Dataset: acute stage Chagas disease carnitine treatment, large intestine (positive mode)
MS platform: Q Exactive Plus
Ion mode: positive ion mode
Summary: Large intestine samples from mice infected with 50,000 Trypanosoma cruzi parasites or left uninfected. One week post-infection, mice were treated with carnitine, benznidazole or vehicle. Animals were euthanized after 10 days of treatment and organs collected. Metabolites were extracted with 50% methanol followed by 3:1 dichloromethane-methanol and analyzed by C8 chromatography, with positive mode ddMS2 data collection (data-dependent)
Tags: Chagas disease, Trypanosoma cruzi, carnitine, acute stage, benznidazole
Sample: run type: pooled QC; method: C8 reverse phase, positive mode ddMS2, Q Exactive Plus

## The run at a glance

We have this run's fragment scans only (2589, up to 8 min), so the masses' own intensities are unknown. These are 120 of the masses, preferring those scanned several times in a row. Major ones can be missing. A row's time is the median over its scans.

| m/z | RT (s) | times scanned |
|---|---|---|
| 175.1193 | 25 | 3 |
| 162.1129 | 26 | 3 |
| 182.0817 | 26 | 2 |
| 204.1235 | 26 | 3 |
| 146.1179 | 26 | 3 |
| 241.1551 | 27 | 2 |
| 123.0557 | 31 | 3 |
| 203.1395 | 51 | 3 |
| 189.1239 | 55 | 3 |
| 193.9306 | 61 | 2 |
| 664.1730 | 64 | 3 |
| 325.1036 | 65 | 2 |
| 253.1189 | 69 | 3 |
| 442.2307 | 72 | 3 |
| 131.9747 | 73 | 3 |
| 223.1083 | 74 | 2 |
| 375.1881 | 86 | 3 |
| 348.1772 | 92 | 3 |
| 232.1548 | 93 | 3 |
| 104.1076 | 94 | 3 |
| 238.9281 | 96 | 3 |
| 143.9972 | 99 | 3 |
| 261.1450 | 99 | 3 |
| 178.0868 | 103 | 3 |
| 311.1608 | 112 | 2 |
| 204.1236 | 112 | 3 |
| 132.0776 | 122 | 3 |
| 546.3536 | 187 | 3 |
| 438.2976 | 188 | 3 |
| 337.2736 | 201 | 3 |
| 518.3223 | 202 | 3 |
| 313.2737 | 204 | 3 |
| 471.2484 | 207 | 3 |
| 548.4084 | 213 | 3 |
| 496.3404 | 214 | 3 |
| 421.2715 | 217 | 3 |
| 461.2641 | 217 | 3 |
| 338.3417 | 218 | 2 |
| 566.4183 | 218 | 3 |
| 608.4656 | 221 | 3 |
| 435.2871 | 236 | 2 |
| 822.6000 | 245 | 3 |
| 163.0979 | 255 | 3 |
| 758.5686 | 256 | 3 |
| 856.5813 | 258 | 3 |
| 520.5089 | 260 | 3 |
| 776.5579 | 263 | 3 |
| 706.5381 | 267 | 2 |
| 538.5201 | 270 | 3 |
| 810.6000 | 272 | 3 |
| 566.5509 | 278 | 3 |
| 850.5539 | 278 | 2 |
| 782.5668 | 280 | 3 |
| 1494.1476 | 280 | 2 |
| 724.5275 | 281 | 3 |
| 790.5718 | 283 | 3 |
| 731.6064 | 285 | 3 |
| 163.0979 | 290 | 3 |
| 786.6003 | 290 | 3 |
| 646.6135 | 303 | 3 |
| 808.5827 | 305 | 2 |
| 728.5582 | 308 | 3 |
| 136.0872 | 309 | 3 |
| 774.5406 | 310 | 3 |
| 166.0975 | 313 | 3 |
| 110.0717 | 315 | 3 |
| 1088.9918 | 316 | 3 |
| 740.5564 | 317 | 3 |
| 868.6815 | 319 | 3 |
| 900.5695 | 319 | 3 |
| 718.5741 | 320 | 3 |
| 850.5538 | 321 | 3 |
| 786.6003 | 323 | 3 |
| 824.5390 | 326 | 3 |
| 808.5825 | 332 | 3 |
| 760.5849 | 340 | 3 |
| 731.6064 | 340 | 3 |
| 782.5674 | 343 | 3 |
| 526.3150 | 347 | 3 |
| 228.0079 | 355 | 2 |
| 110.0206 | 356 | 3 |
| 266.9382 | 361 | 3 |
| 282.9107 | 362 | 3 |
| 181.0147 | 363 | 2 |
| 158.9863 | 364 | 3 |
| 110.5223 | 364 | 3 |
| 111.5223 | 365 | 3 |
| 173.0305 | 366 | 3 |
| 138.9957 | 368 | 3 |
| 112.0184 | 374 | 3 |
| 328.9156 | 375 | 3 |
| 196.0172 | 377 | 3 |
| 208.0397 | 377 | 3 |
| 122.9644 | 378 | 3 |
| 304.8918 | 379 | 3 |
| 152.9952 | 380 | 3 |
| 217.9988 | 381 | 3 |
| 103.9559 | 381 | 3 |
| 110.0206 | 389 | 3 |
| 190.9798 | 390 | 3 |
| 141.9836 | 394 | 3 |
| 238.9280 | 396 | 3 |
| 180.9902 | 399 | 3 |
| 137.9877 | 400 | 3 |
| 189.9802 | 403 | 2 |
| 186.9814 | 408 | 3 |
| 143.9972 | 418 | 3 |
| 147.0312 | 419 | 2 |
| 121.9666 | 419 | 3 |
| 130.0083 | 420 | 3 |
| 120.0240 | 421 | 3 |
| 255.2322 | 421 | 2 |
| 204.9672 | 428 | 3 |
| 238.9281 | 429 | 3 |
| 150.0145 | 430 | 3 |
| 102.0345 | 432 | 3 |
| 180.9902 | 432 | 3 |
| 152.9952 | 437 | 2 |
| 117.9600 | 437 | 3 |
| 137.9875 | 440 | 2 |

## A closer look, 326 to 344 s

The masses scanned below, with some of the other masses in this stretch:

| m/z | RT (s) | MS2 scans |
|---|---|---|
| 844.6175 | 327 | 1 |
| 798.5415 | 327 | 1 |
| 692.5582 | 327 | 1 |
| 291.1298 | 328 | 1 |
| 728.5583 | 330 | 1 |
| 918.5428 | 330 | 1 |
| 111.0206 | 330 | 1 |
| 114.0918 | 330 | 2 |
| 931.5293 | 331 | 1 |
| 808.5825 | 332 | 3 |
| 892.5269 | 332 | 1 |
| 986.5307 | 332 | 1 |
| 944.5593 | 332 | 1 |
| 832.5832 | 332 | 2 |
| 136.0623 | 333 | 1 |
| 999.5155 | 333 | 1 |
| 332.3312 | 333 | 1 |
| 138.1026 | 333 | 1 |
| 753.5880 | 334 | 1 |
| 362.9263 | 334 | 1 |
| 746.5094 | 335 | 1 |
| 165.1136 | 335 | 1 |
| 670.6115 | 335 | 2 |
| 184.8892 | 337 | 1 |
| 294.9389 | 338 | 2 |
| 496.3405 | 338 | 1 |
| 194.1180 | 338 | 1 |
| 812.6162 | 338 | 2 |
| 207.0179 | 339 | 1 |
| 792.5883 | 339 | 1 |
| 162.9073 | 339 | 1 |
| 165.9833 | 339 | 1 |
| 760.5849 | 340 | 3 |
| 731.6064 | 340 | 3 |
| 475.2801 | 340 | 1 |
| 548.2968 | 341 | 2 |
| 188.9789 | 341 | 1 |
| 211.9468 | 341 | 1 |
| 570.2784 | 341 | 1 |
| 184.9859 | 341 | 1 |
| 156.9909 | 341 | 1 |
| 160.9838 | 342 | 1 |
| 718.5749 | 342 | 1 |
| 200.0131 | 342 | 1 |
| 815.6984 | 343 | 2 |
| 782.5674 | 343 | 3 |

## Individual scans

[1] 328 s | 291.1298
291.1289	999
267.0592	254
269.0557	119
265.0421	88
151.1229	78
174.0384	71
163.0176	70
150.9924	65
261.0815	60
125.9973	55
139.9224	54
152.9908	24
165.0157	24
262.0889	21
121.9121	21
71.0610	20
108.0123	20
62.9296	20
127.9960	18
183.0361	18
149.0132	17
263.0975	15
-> Ion formula C20H20P+; adduct and structure open.

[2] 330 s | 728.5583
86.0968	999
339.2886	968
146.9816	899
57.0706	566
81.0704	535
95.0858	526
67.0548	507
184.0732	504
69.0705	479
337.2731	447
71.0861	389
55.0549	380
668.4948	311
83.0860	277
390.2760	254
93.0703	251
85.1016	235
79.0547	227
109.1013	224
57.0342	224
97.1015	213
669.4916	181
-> Ion formula probably C41H79NO7P+. (p = 0.89). Likely class: Glycerophospholipids. This scan alone may not settle the call.
Fragment ions: 55.0549 C4H7+; 57.0342 C3H5O+; 57.0706 C4H9+; 67.0548 C5H7+; 69.0705 C5H9+; 71.0861 C5H11+; 79.0547 C6H7+; 81.0704 C6H9+; 83.0860 C6H11+; 85.1016 C6H13+; 86.0968 C5H12N+; 93.0703 C7H9+; 95.0858 C7H11+; 97.1015 C7H13+; 109.1013 C8H13+; 184.0732 C5H15NO4P+; 337.2731 C21H37O3+; 339.2886 C21H39O3+; 390.2760 C20H41NO4P+

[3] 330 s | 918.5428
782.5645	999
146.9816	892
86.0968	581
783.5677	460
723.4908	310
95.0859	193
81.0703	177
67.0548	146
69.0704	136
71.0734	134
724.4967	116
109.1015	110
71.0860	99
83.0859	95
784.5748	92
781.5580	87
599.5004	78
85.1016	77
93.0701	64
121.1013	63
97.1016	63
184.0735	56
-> By mass alone: 121.1013 C9H13+, 109.1015 C8H13+, 97.1016 C7H13+, 95.0859 C7H11+, 93.0701 C7H9+, 86.0968 C5H12N+, 85.1016 C6H13+, 83.0859 C6H11+, 81.0703 C6H9+, 71.0860 C5H11+, 69.0704 C5H9+, 67.0548 C5H7+.

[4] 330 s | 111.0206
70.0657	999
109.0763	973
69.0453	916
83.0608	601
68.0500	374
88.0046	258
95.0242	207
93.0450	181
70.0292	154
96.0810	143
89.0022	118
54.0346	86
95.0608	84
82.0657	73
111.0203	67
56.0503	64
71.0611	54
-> By mass alone: 95.0242 C4H3N2O+.

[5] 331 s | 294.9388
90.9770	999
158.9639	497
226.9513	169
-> Reads as salt cluster ion. (p = 0.80)

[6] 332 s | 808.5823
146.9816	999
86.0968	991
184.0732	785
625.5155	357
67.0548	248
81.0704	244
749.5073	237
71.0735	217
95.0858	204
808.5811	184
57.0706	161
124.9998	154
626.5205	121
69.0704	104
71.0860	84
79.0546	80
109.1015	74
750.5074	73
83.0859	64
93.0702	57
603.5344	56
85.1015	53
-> Ion formula probably C44H84NNaO8P+. (p = 0.81). Likely class: Glycerophospholipids.
Fragment ions: 57.0706 C4H9+; 67.0548 C5H7+; 69.0704 C5H9+; 71.0860 C5H11+; 79.0546 C6H7+; 81.0704 C6H9+; 83.0859 C6H11+; 85.1015 C6H13+; 86.0968 C5H12N+; 93.0702 C7H9+; 95.0858 C7H11+; 109.1015 C8H13+; 146.9816 C2H5NaO4P+; 749.5073 C41H75NaO8P+; 750.5074 C40H74NNaO8P+; 808.5811 C44H84NNaO8P+ precursor

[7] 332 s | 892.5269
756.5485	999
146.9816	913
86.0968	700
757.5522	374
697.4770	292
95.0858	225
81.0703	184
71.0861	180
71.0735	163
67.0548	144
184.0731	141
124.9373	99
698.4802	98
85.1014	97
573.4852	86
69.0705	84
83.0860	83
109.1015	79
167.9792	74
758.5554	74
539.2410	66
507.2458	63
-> By mass alone: 109.1015 C8H13+, 95.0858 C7H11+, 86.0968 C5H12N+, 85.1014 C6H13+, 83.0860 C6H11+, 81.0703 C6H9+, 71.0861 C5H11+, 69.0705 C5H9+, 67.0548 C5H7+.

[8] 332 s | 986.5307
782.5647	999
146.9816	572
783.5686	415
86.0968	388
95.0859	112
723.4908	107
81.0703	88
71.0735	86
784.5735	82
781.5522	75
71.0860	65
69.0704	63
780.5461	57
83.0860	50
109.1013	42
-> By mass alone: 95.0859 C7H11+, 86.0968 C5H12N+, 83.0860 C6H11+, 81.0703 C6H9+, 71.0860 C5H11+, 69.0704 C5H9+.

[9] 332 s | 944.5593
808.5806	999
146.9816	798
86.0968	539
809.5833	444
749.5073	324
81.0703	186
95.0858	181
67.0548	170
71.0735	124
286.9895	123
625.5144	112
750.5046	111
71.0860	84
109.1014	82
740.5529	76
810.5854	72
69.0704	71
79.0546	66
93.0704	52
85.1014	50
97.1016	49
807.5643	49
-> By mass alone: 109.1014 C8H13+, 95.0858 C7H11+, 93.0704 C7H9+, 86.0968 C5H12N+, 81.0703 C6H9+, 79.0546 C6H7+, 71.0860 C5H11+, 69.0704 C5H9+, 67.0548 C5H7+.

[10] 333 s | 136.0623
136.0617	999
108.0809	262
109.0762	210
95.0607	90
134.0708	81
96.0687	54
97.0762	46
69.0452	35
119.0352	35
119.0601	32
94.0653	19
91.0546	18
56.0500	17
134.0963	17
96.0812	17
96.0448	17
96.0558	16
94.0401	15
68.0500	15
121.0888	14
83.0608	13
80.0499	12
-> Ion formula C5H6N5+; adduct and structure open.

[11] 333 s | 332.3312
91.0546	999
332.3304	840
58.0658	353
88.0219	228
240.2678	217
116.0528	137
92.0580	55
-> Likely Benzyl-dimethyl-tetradecylammonium, CCCCCCCCCCCCCC[N+](C)(C)Cc1ccccc1 or a close isomer (C23H42N, [M]+). (p = 0.79). Likely class: Benzene and substituted derivatives.
Fragment ions: 58.0658 C3H8N+; 91.0546 C7H7+; 332.3304 C23H42N+ precursor

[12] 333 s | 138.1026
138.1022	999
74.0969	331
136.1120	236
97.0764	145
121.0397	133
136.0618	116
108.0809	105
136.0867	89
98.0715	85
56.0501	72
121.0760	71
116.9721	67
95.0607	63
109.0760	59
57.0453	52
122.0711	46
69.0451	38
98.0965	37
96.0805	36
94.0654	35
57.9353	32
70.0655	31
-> Ion formula C7H12N3+; adduct and structure open.

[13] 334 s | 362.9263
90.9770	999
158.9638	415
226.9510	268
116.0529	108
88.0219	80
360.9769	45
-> Reads as salt cluster ion. (p = 0.80)

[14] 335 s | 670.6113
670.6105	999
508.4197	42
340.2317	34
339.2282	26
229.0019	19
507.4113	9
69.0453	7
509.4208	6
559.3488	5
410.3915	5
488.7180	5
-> Ion formula C42H81NNaO3+; adduct and structure open. This ion alone may not settle the call.

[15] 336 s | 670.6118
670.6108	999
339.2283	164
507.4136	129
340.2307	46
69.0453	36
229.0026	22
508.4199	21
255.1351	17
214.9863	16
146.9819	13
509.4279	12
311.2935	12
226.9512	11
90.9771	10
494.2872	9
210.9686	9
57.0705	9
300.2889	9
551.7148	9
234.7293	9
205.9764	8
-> Ion formula C42H81NNaO3+; adduct and structure open. This ion alone may not settle the call.

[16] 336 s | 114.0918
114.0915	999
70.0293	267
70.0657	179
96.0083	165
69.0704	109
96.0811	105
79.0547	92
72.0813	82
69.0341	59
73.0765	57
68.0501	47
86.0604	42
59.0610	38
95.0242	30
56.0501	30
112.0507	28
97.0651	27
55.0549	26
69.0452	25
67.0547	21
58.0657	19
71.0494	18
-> Ion C6H12NO+, likely [M+H]+ of C6H11NO; structure open. (p = 0.77).
Fragment ions: 55.0549 C4H7+; 56.0501 C3H6N+; 58.0657 C3H8N+; 67.0547 C5H7+; 68.0501 C4H6N+; 69.0341 C4H5O+; 69.0704 C5H9+; 70.0293 C3H4NO+; 70.0657 C4H8N+; 71.0494 C4H7O+; 72.0813 C4H10N+; 79.0547 C6H7+; 86.0604 C4H8NO+; 96.0811 C6H10N+; 97.0651 C6H9O+; 114.0915 C6H12NO+ precursor

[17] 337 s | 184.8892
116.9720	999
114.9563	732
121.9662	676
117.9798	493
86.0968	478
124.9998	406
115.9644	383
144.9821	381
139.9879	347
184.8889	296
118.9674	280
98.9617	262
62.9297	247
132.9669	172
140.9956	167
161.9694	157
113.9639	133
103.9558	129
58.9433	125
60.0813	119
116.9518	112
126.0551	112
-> Reads as inorganic or metal-containing ion. (p = 0.65)

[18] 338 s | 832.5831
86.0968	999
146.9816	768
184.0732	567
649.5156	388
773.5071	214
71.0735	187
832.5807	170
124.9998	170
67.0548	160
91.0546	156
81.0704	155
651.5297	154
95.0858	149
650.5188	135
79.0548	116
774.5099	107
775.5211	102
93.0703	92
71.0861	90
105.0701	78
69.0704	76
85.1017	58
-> Ion formula probably C46H84NNaO8P+. (p = 0.57). Likely class: Glycerophospholipids.
Fragment ions: 67.0548 C5H7+; 69.0704 C5H9+; 71.0861 C5H11+; 79.0548 C6H7+; 81.0704 C6H9+; 85.1017 C6H13+; 86.0968 C5H12N+; 91.0546 C7H7+; 93.0703 C7H9+; 95.0858 C7H11+; 105.0701 C8H9+; 146.9816 C2H5NaO4P+; 773.5071 C43H75NaO8P+; 774.5099 C42H74NNaO8P+; 832.5807 C46H84NNaO8P+ precursor

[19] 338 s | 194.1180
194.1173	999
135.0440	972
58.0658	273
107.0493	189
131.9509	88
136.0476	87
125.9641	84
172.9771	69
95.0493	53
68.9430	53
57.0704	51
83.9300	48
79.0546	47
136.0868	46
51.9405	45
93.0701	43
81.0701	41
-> Ion C11H16NO2+, likely [M+H]+ of C11H15NO2; structure open. (p = 0.79).
Fragment ions: 57.0704 C4H9+; 58.0658 C3H8N+; 79.0546 C6H7+; 81.0701 C6H9+; 93.0701 C7H9+; 95.0493 C6H7O+; 107.0493 C7H7O+; 135.0440 C8H7O2+; 194.1173 C11H16NO2+ precursor

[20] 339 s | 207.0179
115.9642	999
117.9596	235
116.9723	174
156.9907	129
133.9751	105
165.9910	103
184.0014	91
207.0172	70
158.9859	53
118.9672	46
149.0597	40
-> Reads as inorganic or metal-containing ion. This scan alone may not settle the call. (p = 0.78)

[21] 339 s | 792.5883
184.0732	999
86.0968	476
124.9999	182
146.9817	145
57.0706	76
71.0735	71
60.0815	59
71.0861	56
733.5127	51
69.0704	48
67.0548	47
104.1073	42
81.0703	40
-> Probably PC O-38:6, C46H82NO7P, as [M+H]+. (p = 0.88).
Fragment ions: 57.0706 C4H9+; 60.0815 C3H10N+; 67.0548 C5H7+; 69.0704 C5H9+; 71.0861 C5H11+; 81.0703 C6H9+; 86.0968 C5H12N+; 104.1073 C5H14NO+; 124.9999 C2H6O4P+; 184.0732 C5H15NO4P+

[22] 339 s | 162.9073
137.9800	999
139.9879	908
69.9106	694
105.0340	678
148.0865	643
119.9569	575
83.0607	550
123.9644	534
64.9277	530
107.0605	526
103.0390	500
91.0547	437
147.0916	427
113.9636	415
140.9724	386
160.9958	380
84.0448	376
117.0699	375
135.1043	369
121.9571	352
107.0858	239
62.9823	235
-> Not annotated.

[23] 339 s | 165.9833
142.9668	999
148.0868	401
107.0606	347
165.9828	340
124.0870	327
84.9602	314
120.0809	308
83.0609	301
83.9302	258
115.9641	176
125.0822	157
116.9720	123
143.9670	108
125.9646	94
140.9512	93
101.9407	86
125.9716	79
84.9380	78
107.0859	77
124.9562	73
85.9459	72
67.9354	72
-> No confident match or formula.

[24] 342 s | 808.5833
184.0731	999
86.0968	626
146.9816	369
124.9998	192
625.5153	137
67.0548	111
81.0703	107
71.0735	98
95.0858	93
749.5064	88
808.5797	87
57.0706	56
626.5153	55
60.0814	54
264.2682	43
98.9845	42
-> Ion formula probably C44H84NNaO8P+. (p = 0.52). Likely class: Glycerophospholipids.
Fragment ions: 57.0706 C4H9+; 60.0814 C3H10N+; 67.0548 C5H7+; 81.0703 C6H9+; 86.0968 C5H12N+; 95.0858 C7H11+; 146.9816 C2H5NaO4P+; 808.5797 C44H84NNaO8P+ precursor

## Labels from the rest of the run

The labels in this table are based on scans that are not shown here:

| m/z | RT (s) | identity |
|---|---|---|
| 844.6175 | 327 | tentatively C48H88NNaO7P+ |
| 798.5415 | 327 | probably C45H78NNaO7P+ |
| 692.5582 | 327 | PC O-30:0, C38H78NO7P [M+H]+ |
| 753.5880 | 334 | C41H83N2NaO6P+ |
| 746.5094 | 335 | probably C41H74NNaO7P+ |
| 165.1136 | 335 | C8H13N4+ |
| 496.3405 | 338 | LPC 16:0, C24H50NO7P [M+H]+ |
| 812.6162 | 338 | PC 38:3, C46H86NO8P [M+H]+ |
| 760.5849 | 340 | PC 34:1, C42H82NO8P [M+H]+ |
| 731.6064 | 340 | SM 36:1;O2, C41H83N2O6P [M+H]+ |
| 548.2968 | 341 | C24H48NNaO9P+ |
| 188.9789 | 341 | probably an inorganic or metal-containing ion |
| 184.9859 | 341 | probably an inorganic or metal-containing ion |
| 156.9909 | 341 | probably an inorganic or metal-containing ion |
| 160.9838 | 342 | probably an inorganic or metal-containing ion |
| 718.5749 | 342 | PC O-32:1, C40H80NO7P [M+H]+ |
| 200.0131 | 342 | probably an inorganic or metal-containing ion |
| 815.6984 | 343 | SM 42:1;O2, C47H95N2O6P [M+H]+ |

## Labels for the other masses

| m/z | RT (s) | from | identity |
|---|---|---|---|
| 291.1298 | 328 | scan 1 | probably C20H20P+ |
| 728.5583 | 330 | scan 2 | tentatively C41H79NO7P+ |
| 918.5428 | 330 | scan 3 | unknown |
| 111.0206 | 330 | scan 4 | unknown |
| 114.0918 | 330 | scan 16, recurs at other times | probably C6H11NO [M+H]+ (perhaps background, or a peak's tail) |
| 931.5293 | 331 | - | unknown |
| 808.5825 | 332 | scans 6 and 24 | tentatively C44H84NNaO8P+ |
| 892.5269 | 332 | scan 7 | unknown |
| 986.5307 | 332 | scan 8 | unknown |
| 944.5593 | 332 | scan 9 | unknown |
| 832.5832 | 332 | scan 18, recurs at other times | tentatively C46H84NNaO8P+ (perhaps background, or a peak's tail) |
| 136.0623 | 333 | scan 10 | probably C5H6N5+ |
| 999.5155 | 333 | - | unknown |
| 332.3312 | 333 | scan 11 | likely Benzyl-dimethyl-tetradecylammonium or an isomer, C23H42N [M]+, usually a lab contaminant |
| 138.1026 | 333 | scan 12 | probably C7H12N3+ |
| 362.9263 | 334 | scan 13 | probably a salt cluster ion |
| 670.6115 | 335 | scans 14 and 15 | probably C42H81NNaO3+ |
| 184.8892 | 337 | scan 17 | probably an inorganic or metal-containing ion |
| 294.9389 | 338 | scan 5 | probably a salt cluster ion |
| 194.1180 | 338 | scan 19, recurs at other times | probably C11H15NO2 [M+H]+ (perhaps background, or a peak's tail) |
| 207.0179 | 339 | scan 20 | probably an inorganic or metal-containing ion |
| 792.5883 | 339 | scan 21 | likely PC O-38:6, C46H82NO7P [M+H]+ |
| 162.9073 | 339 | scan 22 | unknown |
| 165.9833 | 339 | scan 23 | unknown |
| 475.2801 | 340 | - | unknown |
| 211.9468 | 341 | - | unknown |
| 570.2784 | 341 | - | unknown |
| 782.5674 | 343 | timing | probably [M+Na]+ of the molecule that gives 760.5849 (PC 34:1) |

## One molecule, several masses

- At 340 s, 2 masses probably come from one molecule, PC 34:1 (C42H82NO8P): 760.5849 [M+H]+ and 782.5674 [M+Na]+.